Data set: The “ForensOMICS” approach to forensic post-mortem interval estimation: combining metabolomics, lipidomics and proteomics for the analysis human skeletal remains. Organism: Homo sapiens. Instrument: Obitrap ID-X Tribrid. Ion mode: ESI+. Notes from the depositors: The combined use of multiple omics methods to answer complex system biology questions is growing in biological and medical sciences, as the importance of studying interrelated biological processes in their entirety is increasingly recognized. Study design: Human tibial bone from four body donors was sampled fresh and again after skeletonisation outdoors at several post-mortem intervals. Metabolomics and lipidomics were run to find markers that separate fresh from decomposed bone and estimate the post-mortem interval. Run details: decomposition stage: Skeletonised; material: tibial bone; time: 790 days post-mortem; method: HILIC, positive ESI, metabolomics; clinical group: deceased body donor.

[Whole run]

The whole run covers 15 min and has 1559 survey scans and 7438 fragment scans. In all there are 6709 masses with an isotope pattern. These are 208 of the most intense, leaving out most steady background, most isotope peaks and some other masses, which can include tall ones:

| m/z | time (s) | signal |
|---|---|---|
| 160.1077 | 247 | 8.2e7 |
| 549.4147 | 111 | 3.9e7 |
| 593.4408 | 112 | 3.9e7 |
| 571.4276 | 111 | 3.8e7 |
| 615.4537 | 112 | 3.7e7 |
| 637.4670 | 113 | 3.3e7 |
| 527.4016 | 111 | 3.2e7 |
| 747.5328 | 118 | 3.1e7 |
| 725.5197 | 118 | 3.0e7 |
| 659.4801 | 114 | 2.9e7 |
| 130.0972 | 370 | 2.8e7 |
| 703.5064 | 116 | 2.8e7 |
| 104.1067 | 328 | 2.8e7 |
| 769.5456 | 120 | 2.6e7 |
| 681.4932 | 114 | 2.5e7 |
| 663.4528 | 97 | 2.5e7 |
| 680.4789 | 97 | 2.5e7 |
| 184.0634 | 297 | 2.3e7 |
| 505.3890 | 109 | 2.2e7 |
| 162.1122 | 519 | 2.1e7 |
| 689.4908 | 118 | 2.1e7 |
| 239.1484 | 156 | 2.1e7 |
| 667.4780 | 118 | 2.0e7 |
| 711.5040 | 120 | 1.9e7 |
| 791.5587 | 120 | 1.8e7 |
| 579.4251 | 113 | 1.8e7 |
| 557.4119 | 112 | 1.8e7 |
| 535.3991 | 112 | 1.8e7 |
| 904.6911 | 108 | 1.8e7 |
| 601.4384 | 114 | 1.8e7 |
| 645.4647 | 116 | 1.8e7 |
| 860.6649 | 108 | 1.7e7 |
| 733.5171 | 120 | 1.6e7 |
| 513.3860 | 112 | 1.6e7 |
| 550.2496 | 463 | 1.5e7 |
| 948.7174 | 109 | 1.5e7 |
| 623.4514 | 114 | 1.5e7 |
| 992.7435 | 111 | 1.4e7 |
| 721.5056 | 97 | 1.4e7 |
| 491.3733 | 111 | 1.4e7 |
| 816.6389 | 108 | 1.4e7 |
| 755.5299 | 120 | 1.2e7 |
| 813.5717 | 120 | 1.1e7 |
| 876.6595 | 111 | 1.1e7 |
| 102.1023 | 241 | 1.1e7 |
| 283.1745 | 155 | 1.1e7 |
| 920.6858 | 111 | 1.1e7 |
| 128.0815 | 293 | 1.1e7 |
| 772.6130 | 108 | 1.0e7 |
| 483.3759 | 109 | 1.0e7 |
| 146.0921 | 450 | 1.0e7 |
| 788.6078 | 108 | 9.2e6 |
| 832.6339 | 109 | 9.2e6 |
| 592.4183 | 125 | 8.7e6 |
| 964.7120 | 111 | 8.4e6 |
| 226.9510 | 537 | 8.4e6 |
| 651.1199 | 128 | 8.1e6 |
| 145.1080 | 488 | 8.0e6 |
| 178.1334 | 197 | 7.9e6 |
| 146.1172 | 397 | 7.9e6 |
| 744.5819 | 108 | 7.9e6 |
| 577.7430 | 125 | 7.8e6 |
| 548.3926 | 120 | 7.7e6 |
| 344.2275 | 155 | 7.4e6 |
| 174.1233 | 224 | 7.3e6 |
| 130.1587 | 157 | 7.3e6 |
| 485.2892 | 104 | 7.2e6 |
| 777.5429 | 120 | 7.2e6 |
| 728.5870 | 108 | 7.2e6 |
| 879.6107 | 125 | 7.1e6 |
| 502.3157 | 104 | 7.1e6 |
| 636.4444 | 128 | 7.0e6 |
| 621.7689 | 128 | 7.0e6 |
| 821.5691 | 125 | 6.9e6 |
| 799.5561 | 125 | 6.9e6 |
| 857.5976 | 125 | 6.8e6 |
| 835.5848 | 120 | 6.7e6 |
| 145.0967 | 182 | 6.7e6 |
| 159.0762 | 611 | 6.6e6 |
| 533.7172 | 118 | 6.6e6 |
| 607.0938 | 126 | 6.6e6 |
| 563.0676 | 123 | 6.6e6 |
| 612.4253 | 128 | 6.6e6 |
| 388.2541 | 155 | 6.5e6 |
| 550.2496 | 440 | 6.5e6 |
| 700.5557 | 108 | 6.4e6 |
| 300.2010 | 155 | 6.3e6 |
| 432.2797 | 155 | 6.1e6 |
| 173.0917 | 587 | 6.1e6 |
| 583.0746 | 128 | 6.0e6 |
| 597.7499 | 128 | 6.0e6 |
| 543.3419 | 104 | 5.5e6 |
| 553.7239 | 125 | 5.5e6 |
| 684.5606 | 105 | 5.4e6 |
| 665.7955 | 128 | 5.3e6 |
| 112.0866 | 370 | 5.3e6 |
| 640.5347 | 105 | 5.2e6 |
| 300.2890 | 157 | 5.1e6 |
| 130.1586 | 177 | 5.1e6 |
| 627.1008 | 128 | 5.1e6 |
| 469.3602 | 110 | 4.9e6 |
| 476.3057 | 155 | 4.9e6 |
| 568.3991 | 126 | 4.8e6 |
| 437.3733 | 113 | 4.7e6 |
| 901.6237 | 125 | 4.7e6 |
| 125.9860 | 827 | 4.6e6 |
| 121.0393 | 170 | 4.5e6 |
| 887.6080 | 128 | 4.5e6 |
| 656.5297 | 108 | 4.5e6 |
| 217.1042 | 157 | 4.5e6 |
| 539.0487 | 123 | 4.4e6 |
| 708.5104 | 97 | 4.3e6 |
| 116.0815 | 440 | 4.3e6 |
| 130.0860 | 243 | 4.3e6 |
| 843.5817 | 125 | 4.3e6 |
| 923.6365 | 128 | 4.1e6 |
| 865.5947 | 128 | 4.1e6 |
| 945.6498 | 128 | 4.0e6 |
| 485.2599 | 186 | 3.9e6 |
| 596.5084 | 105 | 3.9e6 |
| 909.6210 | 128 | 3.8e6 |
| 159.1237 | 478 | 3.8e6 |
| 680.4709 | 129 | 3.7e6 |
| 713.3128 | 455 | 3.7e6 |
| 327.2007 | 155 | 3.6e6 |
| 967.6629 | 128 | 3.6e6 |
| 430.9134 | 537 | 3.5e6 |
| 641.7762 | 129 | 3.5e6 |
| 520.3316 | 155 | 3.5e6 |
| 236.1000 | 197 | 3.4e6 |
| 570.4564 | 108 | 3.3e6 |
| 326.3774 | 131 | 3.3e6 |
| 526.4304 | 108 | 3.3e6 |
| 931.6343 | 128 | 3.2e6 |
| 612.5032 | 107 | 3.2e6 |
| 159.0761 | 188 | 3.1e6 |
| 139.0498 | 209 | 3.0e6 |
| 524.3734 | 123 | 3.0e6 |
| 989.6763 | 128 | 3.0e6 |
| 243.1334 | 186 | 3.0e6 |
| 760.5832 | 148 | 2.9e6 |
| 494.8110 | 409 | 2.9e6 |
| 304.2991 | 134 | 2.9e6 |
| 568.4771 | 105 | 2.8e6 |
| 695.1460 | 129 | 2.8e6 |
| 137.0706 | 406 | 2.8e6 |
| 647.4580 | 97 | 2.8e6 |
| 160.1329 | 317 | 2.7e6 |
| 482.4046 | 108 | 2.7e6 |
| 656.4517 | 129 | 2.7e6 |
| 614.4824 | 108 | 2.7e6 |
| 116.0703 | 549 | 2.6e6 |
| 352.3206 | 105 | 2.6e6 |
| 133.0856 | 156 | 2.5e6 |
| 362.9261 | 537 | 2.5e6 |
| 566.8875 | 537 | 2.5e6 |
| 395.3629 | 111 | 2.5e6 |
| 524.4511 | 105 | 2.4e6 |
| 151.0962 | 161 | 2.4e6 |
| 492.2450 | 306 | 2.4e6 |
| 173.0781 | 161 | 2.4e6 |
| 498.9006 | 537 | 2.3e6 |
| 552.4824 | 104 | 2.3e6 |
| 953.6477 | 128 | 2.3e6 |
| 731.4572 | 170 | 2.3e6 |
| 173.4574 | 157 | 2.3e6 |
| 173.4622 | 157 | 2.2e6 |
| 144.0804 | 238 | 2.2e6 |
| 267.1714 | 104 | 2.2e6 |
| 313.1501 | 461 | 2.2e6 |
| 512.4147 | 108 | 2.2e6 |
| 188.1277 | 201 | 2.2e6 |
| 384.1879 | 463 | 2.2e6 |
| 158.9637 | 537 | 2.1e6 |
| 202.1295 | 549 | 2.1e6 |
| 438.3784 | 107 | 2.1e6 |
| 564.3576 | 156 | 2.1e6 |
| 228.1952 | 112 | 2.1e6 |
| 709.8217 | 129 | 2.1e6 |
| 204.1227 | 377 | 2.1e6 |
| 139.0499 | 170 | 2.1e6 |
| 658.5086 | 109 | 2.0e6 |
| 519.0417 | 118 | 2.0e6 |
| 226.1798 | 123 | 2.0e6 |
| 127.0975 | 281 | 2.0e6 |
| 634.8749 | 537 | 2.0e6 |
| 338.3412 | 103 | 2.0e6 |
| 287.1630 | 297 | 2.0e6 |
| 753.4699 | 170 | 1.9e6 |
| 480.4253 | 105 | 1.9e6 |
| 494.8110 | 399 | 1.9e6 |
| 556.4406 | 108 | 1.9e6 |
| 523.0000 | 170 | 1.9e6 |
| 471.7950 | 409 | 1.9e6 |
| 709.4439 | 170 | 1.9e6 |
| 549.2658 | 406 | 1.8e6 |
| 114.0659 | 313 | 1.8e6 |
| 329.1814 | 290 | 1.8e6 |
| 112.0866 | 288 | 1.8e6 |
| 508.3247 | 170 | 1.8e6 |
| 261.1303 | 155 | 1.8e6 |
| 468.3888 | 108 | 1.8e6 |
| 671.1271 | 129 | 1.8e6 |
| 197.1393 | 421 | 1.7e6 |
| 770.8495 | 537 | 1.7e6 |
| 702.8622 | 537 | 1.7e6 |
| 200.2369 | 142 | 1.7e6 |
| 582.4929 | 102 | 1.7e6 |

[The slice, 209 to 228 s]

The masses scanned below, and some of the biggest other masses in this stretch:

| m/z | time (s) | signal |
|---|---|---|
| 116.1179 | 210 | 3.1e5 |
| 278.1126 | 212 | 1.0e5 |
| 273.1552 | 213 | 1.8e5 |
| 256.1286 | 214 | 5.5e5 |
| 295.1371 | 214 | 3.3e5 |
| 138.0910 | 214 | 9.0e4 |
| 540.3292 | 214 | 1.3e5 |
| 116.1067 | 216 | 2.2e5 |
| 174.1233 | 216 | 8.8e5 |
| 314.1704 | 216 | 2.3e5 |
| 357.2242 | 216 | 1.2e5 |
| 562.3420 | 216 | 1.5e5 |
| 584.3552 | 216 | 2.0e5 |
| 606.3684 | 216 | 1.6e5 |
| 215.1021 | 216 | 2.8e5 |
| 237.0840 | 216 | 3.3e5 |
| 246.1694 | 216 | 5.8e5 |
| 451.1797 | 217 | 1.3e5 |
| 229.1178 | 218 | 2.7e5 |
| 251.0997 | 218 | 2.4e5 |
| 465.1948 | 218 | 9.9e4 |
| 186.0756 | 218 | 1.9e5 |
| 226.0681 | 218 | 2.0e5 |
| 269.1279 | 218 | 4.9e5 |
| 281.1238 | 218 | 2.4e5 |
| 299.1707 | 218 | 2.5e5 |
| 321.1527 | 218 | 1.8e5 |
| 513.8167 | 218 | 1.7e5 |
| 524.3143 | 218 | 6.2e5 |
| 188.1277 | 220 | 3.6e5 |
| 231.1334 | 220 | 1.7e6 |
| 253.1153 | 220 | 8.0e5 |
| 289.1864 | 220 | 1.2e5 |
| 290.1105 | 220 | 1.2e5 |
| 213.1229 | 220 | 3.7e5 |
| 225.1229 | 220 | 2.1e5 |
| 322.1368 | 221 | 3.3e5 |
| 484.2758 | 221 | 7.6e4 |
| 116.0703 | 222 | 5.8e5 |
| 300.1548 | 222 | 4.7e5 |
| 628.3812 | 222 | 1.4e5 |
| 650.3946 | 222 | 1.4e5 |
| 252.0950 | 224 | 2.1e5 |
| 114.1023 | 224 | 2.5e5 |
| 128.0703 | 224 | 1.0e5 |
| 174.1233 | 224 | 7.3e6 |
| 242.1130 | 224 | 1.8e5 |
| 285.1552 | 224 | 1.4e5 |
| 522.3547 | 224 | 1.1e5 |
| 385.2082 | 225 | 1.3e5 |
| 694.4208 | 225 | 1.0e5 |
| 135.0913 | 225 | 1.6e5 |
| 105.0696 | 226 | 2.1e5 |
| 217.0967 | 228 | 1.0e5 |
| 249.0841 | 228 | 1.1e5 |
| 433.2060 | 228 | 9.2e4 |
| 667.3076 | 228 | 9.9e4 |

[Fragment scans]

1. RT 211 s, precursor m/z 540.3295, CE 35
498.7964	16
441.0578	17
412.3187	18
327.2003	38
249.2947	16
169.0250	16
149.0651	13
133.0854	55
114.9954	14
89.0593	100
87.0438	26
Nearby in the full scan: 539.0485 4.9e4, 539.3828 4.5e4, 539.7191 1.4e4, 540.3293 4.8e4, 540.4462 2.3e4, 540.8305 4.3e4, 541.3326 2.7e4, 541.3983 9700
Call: No confident formula. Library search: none. The spectrum may be mixed.

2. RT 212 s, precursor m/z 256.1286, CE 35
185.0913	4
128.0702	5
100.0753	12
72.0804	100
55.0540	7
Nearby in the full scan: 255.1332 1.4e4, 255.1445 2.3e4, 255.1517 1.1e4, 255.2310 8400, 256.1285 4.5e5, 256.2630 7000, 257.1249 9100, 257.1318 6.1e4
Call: The ion is C11H18N3O4+. Likely class: Carboxylic acids and derivatives.
Peak formulas, by exact mass:
  185.0913: C8H13N2O3+ (loss of C3H5NO)
  128.0702: C6H10NO2+ (loss of C5H8N2O2)
  100.0753: C5H10NO+ (loss of C6H8N2O3)
  72.0804: C4H10N+ (loss of C7H8N2O4)
  55.0540: C4H7+

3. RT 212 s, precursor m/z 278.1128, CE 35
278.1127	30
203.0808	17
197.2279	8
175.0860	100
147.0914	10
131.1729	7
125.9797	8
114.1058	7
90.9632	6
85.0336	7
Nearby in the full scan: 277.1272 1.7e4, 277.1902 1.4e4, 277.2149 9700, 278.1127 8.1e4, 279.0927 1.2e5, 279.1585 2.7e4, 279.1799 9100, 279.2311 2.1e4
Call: Ion C13H16N3O4+, likely [M+H]+ of C13H15N3O4; structure open. Likely class: Carboxylic acids and derivatives.
Peak formulas, by exact mass:
  278.1127: C13H16N3O4+ precursor
  203.0808: C11H11N2O2+ (loss of C2H5NO2)
  175.0860: C10H11N2O+ (loss of C3H5NO3)
  147.0914: C9H11N2+ (loss of C4H5NO4)

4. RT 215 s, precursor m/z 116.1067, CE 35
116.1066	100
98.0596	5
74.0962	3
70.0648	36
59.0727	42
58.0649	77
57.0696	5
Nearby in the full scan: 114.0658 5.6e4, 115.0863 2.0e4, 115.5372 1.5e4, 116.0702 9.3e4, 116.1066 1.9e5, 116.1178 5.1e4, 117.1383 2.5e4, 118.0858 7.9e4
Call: The ion is C6H14NO+.
Peak formulas, by exact mass:
  116.1066: C6H14NO+ precursor
  74.0962: C4H12N+ (loss of C2H2O)
  70.0648: C4H8N+ (loss of C2H6O)
  58.0649: C3H8N+ (loss of C3H6O)
  57.0696: C4H9+ (loss of C2H5NO)

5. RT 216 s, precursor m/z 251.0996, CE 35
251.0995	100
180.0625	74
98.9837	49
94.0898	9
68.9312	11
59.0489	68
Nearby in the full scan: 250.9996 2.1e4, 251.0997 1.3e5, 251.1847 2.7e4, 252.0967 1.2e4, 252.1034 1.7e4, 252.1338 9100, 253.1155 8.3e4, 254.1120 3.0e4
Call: Ion C10H16N2NaO4+, likely [M+Na]+ of C10H16N2O4; structure open. Another ion of the same compound would help confirm this.
Peak formulas, by exact mass:
  251.0995: C10H16N2NaO4+ precursor
  180.0625: C7H11NNaO3+ (loss of C3H5NO)
  59.0489: C3H7O+ (loss of C7H9N2NaO3)

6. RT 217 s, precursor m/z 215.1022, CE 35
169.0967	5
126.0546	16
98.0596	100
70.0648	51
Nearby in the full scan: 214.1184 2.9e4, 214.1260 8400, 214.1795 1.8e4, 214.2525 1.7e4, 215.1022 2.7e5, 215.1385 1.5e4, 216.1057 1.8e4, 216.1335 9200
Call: Ion C9H15N2O4+, likely [M+H]+ of C9H14N2O4; structure open. Likely class: Carboxylic acids and derivatives.
Peak formulas, by exact mass:
  169.0967: C8H13N2O2+ (loss of CH2O2)
  126.0546: C6H8NO2+ (loss of C3H7NO2)
  98.0596: C5H8NO+ (loss of C4H7NO3)
  70.0648: C4H8N+ (loss of C5H7NO4)
Ranked candidates for C9H14N2O4 [M+H]+:
  CC(NC(=O)C1CCCN1C=O)C(=O)O (in silico) (19%)
  none of these (81%)

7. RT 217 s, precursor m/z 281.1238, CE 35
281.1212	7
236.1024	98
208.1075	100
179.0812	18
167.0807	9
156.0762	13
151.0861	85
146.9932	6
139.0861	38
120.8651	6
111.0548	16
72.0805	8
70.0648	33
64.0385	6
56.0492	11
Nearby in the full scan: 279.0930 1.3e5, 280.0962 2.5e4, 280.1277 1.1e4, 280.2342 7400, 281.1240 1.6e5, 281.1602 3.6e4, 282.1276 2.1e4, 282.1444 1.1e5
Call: Ion C12H17N4O4+, likely [M+H]+ of C12H16N4O4; structure open. Likely class: Carboxylic acids and derivatives.
Peak formulas, by exact mass:
  281.1212: C12H17N4O4+ precursor
  236.1024: C11H14N3O3+ (loss of CH3NO)
  208.1075: C10H14N3O2+ (loss of C2H3NO2)
  179.0812: C9H11N2O2+ (loss of C3H6N2O2)
  167.0807: C8H11N2O2+ (loss of C4H6N2O2)
  156.0762: C6H10N3O2+ (loss of C6H7NO2)
  151.0861: C8H11N2O+ (loss of C4H6N2O3)
  139.0861: C7H11N2O+ (loss of C5H6N2O3)
  111.0548: C5H7N2O+ (loss of C7H10N2O3)
  72.0805: C4H10N+
  70.0648: C4H8N+
  64.0385: CH6NO2+
  56.0492: C3H6N+
Ranked candidates for C12H16N4O4 [M+H]+:
  O=C1CN(C2CCC2N2CC(=O)NC(=O)C2)CC(=O)N1 (13%)
  none of these (87%)

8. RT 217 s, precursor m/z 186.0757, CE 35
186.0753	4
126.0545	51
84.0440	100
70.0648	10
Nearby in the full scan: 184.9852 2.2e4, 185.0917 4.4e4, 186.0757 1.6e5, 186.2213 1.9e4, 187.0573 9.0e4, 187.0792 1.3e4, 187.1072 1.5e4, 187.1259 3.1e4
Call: The ion is C8H12NO4+.
Peak formulas, by exact mass:
  186.0753: C8H12NO4+ precursor
  126.0545: C6H8NO2+ (loss of C2H4O2)
  84.0440: C4H6NO+ (loss of C4H6O3)
  70.0648: C4H8N+ (loss of C4H4O4)

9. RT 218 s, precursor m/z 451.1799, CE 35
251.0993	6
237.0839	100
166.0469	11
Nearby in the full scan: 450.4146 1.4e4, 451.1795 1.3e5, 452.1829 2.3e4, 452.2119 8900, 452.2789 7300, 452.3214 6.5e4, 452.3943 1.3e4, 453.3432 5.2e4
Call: Comes out with scan 6, and together they fit one molecule, C9H14N2O4, as [M+H]+ there and [2M+Na]+ here. So this ion is probably C18H28N4NaO8+.
Peak formulas, by exact mass:
  251.0993: C10H16N2NaO4+
  237.0839: C9H14N2NaO4+
  166.0469: C6H9NNaO3+

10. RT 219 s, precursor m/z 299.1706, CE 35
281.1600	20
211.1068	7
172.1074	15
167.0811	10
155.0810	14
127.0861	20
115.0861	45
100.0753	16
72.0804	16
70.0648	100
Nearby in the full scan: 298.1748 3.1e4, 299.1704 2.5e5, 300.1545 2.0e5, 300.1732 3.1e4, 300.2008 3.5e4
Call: Ion C13H23N4O4+, likely [M+H]+ of C13H22N4O4; structure open.
Peak formulas, by exact mass:
  281.1600: C13H21N4O3+ (loss of H2O)
  211.1068: C10H15N2O3+ (loss of C3H8N2O)
  172.1074: C7H14N3O2+ (loss of C6H9NO2)
  167.0811: C8H11N2O2+ (loss of C5H12N2O2)
  155.0810: C7H11N2O2+ (loss of C6H12N2O2)
  127.0861: C6H11N2O+ (loss of C7H12N2O3)
  115.0861: C5H11N2O+ (loss of C8H12N2O3)
  100.0753: C5H10NO+ (loss of C8H13N3O3)
  72.0804: C4H10N+
  70.0648: C4H8N+
Ranked candidates for C13H22N4O4 [M+H]+:
  CC(C)C(NC=O)C(=O)NCC(=O)N1CCCC1C(N)=O (in silico) (13%)
  none of these (87%)

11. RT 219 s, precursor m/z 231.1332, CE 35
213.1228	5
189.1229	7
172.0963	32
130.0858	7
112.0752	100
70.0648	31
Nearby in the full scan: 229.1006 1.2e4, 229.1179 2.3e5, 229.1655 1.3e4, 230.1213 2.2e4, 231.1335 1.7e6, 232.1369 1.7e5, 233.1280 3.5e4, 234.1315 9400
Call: Ion C10H19N2O4+, likely [M+H]+ of C10H18N2O4; structure open.
Peak formulas, by exact mass:
  213.1228: C10H17N2O3+ (loss of H2O)
  189.1229: C8H17N2O3+ (loss of C2H2O)
  172.0963: C8H14NO3+ (loss of C2H5NO)
  130.0858: C6H12NO2+ (loss of C4H7NO2)
  112.0752: C6H10NO+ (loss of C4H9NO3)
  70.0648: C4H8N+ (loss of C6H11NO4)

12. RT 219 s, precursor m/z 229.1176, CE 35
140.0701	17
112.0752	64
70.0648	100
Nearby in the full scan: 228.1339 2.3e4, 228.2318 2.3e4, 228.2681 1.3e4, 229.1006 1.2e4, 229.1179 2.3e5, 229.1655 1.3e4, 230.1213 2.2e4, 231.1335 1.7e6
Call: Ion C10H17N2O4+, likely [M+H]+ of C10H16N2O4; structure open.
Peak formulas, by exact mass:
  140.0701: C7H10NO2+ (loss of C3H7NO2)
  112.0752: C6H10NO+ (loss of C4H7NO3)
  70.0648: C4H8N+ (loss of C6H9NO4)
Ranked candidates for C10H16N2O4 [M+H]+:
  CC(=O)N1CCCC1C(=O)NC(C)C(=O)O (in silico) (11%)
  none of these (89%)

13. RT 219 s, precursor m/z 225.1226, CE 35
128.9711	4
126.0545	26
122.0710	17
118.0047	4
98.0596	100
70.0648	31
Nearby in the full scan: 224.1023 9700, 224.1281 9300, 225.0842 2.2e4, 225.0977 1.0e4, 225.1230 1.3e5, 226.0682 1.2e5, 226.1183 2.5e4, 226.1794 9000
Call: The ion is C11H17N2O3+.
Peak formulas, by exact mass:
  126.0545: C6H8NO2+ (loss of C5H9NO)
  98.0596: C5H8NO+ (loss of C6H9NO2)
  70.0648: C4H8N+ (loss of C7H9NO3)
Ranked candidates:
  O=CC1CCCN1C(=O)C1CCCN1C=O as [M+H]+ (15%)
  CC(C)C(NC(=O)C1CCCN1C=O)C(=O)O as [M+H-H2O]+ (in silico) (4%)
  none of these (81%)

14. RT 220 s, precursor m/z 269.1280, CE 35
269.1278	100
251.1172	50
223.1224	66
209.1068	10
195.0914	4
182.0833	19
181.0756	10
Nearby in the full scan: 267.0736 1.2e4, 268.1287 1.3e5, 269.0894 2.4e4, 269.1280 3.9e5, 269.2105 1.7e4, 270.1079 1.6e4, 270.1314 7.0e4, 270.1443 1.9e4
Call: Ion C16H17N2O2+, likely [M+H]+ of C16H16N2O2; structure open.
Peak formulas, by exact mass:
  269.1278: C16H17N2O2+ precursor
  251.1172: C16H15N2O+ (loss of H2O)
  223.1224: C15H15N2+ (loss of CH2O2)
  209.1068: C14H13N2+ (loss of C2H4O2)
  195.0914: C13H11N2+ (loss of C3H6O2)
  182.0833: C12H10N2+•
  181.0756: C12H9N2+ (loss of C4H8O2)
Ranked candidates for C16H16N2O2 [M+H]+:
  O=C(O)CCCCc1nccc2c1[nH]c1ccccc12 (in silico) (12%)
  CC(CC(=O)O)Cc1nccc2c1[nH]c1ccccc12 (in silico) (6%)
  none of these (82%)

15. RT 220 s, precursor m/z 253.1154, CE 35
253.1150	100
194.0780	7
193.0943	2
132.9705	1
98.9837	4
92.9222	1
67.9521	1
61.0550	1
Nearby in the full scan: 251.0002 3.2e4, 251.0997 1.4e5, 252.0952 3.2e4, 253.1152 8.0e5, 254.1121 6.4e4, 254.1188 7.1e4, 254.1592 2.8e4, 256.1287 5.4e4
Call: Elutes with scan 11, and together they fit one molecule, C10H18N2O4, as [M+H]+ there and [M+Na]+ here. So this ion is probably C10H18N2NaO4+.
Peak formulas, by exact mass:
  253.1150: C10H18N2NaO4+ precursor
  194.0780: C8H13NNaO3+ (loss of C2H5NO)
  193.0943: C8H14N2NaO2+ (loss of C2H4O2)
Ranked candidates for C10H18N2O4 [M+Na]+:
  N,N'-Diacetyl-lysine, CC(=O)NCCCCC(NC(C)=O)C(=O)O (12%)
  none of these (88%)

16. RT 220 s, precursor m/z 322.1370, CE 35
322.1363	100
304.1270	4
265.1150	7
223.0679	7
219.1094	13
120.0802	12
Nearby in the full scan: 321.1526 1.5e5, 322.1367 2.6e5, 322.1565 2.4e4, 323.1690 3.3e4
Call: Ion C13H21N3NaO5+, likely [M+Na]+ of C13H21N3O5; structure open.
Peak formulas, by exact mass:
  322.1363: C13H21N3NaO5+ precursor
  265.1150: C11H18N2NaO4+ (loss of C2H3NO)
  223.0679: C8H12N2NaO4+ (loss of C5H9NO)
  219.1094: C10H16N2NaO2+ (loss of C3H5NO3)
  120.0802: C8H10N+

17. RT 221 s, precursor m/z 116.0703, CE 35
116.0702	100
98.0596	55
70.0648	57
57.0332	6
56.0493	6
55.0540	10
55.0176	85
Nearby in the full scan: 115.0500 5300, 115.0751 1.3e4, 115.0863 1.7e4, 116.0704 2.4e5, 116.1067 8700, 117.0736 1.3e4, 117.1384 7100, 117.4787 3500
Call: The ion is C5H10NO2+.
Peak formulas, by exact mass:
  116.0702: C5H10NO2+ precursor
  98.0596: C5H8NO+ (loss of H2O)
  70.0648: C4H8N+ (loss of CH2O2)
  57.0332: C3H5O+ (loss of C2H5NO)
  56.0493: C3H6N+ (loss of C2H4O2)
  55.0540: C4H7+ (loss of CH3NO2)
  55.0176: C3H3O+ (loss of C2H7NO)

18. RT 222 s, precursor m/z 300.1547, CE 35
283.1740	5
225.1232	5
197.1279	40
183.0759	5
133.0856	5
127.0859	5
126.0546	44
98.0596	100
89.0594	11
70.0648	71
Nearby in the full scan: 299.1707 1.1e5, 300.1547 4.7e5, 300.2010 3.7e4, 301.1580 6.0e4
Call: Appears at about the same time as scan 16, and the two masses fit one molecule, C13H21N3O5, as [M+Na]+ there and [M+H]+ here. That would make the ion C13H22N3O5+.
Peak formulas, by exact mass:
  225.1232: C11H17N2O3+ (loss of C2H5NO2)
  197.1279: C10H17N2O2+ (loss of C3H5NO3)
  183.0759: C8H11N2O3+ (loss of C5H11NO2)
  133.0856: C6H13O3+ (loss of C7H9N3O2)
  127.0859: C6H11N2O+ (loss of C7H11NO4)
  126.0546: C6H8NO2+ (loss of C7H14N2O3)
  98.0596: C5H8NO+
  89.0594: C4H9O2+
  70.0648: C4H8N+
Ranked candidates for C13H21N3O5 [M+H]+:
  CC(C)C(NC(=O)C1CCCN1C=O)C(=O)NCC(=O)O (in silico) (14%)
  CC(C)C(NC(=O)CNC(=O)C1CCCN1C=O)C(=O)O (in silico) (7%)
  none of these (79%)

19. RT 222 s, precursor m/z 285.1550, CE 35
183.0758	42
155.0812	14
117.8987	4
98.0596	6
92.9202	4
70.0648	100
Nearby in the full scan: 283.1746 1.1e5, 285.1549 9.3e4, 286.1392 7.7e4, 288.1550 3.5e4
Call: Ion C12H21N4O4+, likely [M+H]+ of C12H20N4O4; structure open. Likely class: Carboxylic acids and derivatives.
Peak formulas, by exact mass:
  183.0758: C8H11N2O3+ (loss of C4H10N2O)
  155.0812: C7H11N2O2+ (loss of C5H10N2O2)
  98.0596: C5H8NO+ (loss of C7H13N3O3)
  70.0648: C4H8N+

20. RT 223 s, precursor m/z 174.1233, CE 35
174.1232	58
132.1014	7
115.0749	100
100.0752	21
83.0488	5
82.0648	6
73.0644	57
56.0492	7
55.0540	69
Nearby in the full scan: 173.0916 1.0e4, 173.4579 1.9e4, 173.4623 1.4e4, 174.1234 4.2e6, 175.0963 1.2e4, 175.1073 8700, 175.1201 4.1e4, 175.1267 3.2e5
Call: Ion C7H16N3O2+, likely [M+H]+ of C7H15N3O2; structure open.
Peak formulas, by exact mass:
  174.1232: C7H16N3O2+ precursor
  132.1014: C6H14NO2+ (loss of CH2N2)
  115.0749: C6H11O2+ (loss of CH5N3)
  100.0752: C5H10NO+ (loss of C2H6N2O)
  83.0488: C5H7O+ (loss of C2H9N3O)
  82.0648: C5H8N+ (loss of C2H8N2O2)
  73.0644: C4H9O+ (loss of C3H7N3O)
  56.0492: C3H6N+ (loss of C4H10N2O2)
  55.0540: C4H7+ (loss of C3H9N3O2)

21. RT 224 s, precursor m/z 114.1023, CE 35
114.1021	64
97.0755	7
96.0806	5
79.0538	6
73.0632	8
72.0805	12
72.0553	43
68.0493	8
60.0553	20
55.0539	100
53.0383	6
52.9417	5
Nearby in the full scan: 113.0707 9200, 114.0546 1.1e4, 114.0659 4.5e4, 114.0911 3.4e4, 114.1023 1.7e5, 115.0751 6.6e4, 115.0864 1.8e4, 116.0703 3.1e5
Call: Ion C5H12N3+, likely [M+H]+ of C5H11N3; structure open.
Peak formulas, by exact mass:
  114.1021: C5H12N3+ precursor
  97.0755: C5H9N2+ (loss of NH3)
  72.0805: C4H10N+ (loss of CH2N2)
  68.0493: C4H6N+ (loss of CH6N2)
  55.0539: C4H7+ (loss of CH5N3)
  53.0383: C4H5+ (loss of CH7N3)
Ranked candidates for C5H11N3 [M+H]+:
  2-but-3-enylguanidine, C=CCCN=C(N)N (34%)
  2-(cyclopropylmethyl)guanidine, NC(N)=NCC1CC1 (5%)
  none of these (61%)

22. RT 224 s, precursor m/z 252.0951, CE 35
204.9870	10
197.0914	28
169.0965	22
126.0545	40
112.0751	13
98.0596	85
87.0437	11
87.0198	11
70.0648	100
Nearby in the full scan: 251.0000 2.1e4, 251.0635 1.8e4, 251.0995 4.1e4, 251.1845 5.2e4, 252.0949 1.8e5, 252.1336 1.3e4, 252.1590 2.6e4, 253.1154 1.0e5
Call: The ion is C9H15N3NaO4+. Another ion of the same compound would help confirm this.
Peak formulas, by exact mass:
  197.0914: C9H13N2O3+ (loss of H2NNaO)
  169.0965: C8H13N2O2+ (loss of CH2NNaO2)
  126.0545: C6H8NO2+ (loss of C3H7N2NaO2)
  112.0751: C6H10NO+ (loss of C3H5N2NaO3)
  98.0596: C5H8NO+ (loss of C4H7N2NaO3)
  87.0437: C4H7O2+ (loss of C5H8N3NaO2)
  70.0648: C4H8N+ (loss of C5H7N2NaO4)

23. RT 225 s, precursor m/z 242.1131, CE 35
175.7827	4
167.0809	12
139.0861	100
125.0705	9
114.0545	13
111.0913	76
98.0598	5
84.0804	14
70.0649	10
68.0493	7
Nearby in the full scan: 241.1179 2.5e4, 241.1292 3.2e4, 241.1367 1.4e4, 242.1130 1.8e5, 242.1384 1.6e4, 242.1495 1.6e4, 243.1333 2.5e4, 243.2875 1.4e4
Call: Ion C10H16N3O4+, likely [M+H]+ of C10H15N3O4; structure open.
Peak formulas, by exact mass:
  167.0809: C8H11N2O2+ (loss of C2H5NO2)
  139.0861: C7H11N2O+ (loss of C3H5NO3)
  125.0705: C6H9N2O+ (loss of C4H7NO3)
  114.0545: C5H8NO2+ (loss of C5H8N2O2)
  111.0913: C6H11N2+ (loss of C4H5NO4)
  98.0598: C5H8NO+ (loss of C5H8N2O3)
  84.0804: C5H10N+ (loss of C5H6N2O4)
  70.0649: C4H8N+ (loss of C6H8N2O4)
  68.0493: C4H6N+ (loss of C6H10N2O4)

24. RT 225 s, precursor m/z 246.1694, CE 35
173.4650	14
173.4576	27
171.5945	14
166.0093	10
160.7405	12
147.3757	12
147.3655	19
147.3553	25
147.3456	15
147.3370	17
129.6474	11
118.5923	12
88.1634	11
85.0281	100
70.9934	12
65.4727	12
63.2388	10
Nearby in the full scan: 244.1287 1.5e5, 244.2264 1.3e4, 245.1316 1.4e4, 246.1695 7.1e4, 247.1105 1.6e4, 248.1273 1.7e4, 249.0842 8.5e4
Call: The ion is C12H24NO4+. Some main peaks are unassigned, so the spectrum may be mixed.

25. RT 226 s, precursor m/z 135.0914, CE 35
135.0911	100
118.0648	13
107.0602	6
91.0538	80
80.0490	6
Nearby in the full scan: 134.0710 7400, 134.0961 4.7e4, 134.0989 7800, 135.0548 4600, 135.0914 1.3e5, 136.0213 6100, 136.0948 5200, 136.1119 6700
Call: Ion C8H11N2+, likely [M+H]+ of C8H10N2; structure open.
Peak formulas, by exact mass:
  135.0911: C8H11N2+ precursor
  118.0648: C8H8N+ (loss of NH3)
  107.0602: C6H7N2+ (loss of C2H4)
  91.0538: C7H7+ (loss of CH4N2)
  80.0490: C5H6N+ (loss of C3H5N)
Ranked candidates for C8H10N2 [M+H]+:
  Benzeneethanimidamide, N=C(N)Cc1ccccc1 (46%)
  none of these (54%)

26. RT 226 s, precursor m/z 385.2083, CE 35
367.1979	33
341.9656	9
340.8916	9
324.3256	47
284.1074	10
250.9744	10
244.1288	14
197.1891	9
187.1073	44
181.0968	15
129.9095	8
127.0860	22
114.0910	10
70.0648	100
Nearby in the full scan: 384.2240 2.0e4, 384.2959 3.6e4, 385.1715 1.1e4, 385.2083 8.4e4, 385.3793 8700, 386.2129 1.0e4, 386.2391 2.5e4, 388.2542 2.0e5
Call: Losses from the precursor: H2O to 367.1979. No confident formula. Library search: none.

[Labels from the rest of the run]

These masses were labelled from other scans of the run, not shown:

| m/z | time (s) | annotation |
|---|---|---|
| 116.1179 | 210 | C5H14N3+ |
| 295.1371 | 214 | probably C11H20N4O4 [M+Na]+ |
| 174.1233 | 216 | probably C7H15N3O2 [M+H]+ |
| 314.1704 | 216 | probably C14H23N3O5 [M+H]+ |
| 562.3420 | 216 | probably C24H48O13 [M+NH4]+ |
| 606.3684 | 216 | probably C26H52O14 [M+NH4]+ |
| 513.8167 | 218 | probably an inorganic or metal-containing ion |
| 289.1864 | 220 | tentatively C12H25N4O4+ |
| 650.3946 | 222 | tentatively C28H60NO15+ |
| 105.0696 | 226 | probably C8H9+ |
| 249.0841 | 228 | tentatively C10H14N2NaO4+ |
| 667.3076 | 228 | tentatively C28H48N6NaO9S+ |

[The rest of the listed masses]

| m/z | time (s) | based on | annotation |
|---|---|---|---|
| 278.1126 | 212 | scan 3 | probably C13H15N3O4 [M+H]+ |
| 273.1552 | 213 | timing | probably [M+H]+ of the molecule that gives 295.1371 (C11H20N4O4) |
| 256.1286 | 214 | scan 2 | C11H18N3O4+ |
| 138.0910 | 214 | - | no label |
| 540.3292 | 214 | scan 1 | no label |
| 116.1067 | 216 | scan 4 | C6H14NO+ |
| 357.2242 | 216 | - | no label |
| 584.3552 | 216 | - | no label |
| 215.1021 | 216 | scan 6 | probably C9H14N2O4 [M+H]+ |
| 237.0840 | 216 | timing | probably [M+Na]+ of the molecule that gives 215.1021 (C9H14N2O4) |
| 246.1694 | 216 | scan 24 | probably C12H24NO4+ (the spectrum may be mixed) |
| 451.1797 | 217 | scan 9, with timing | probably [2M+Na]+ of the molecule that gives 215.1021 (C9H14N2O4) |
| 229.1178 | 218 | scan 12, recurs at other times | probably C10H16N2O4 [M+H]+ (perhaps background, or a peak's tail) |
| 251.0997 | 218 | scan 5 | probably C10H16N2O4 [M+Na]+ |
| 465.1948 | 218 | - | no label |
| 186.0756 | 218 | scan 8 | C8H12NO4+ |
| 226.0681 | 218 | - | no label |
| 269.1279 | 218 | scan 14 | probably C16H16N2O2 [M+H]+ |
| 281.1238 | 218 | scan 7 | probably C12H16N4O4 [M+H]+ |
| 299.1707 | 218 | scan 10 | probably C13H22N4O4 [M+H]+ |
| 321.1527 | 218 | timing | probably [M+Na]+ of the molecule that gives 299.1707 (C13H22N4O4) |
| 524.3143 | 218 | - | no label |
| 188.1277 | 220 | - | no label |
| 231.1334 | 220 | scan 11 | probably C10H18N2O4 [M+H]+ |
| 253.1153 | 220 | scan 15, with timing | probably [M+Na]+ of the molecule that gives 231.1334 (C10H18N2O4) |
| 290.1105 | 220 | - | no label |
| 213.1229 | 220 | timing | probably [M+H-H2O]+ of the molecule that gives 231.1334 (C10H18N2O4) |
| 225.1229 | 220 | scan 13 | C11H17N2O3+ |
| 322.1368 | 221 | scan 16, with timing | probably [M+Na]+ of the molecule that gives 300.1548 (C13H21N3O5) |
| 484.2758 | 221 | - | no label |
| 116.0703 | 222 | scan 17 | C5H10NO2+ |
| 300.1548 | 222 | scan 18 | probably C13H21N3O5 [M+H]+ |
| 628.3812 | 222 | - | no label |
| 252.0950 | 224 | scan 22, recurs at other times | probably C9H15N3NaO4+ (perhaps background, or a peak's tail) |
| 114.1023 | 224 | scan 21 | probably C5H11N3 [M+H]+ |
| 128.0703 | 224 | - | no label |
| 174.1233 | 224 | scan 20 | probably C7H15N3O2 [M+H]+ |
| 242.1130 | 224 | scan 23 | probably C10H15N3O4 [M+H]+ |
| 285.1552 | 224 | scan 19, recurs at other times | probably C12H20N4O4 [M+H]+ (perhaps background, or a peak's tail) |
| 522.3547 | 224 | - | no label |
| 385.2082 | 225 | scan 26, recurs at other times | no label (perhaps background, or a peak's tail) |
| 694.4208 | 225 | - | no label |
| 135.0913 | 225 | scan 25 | probably C8H10N2 [M+H]+ |
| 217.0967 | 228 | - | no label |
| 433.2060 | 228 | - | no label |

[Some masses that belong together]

- At 214 s, 2 masses probably come from one molecule, C11H20N4O4: 295.1371 [M+Na]+ and 273.1552 [M+H]+.
- At 216 s, 3 masses probably come from one molecule, C9H14N2O4: 215.1021 [M+H]+, 237.0840 [M+Na]+ and 451.1797 [2M+Na]+.
- At 218 s, 2 masses probably come from one molecule, C13H22N4O4: 299.1707 [M+H]+ and 321.1527 [M+Na]+.
- At 220 s, 3 masses probably come from one molecule, C10H18N2O4: 231.1334 [M+H]+, 253.1153 [M+Na]+ and 213.1229 [M+H-H2O]+.
- At 222 s, 2 masses probably come from one molecule, C13H21N3O5: 300.1548 [M+H]+ and 322.1368 [M+Na]+.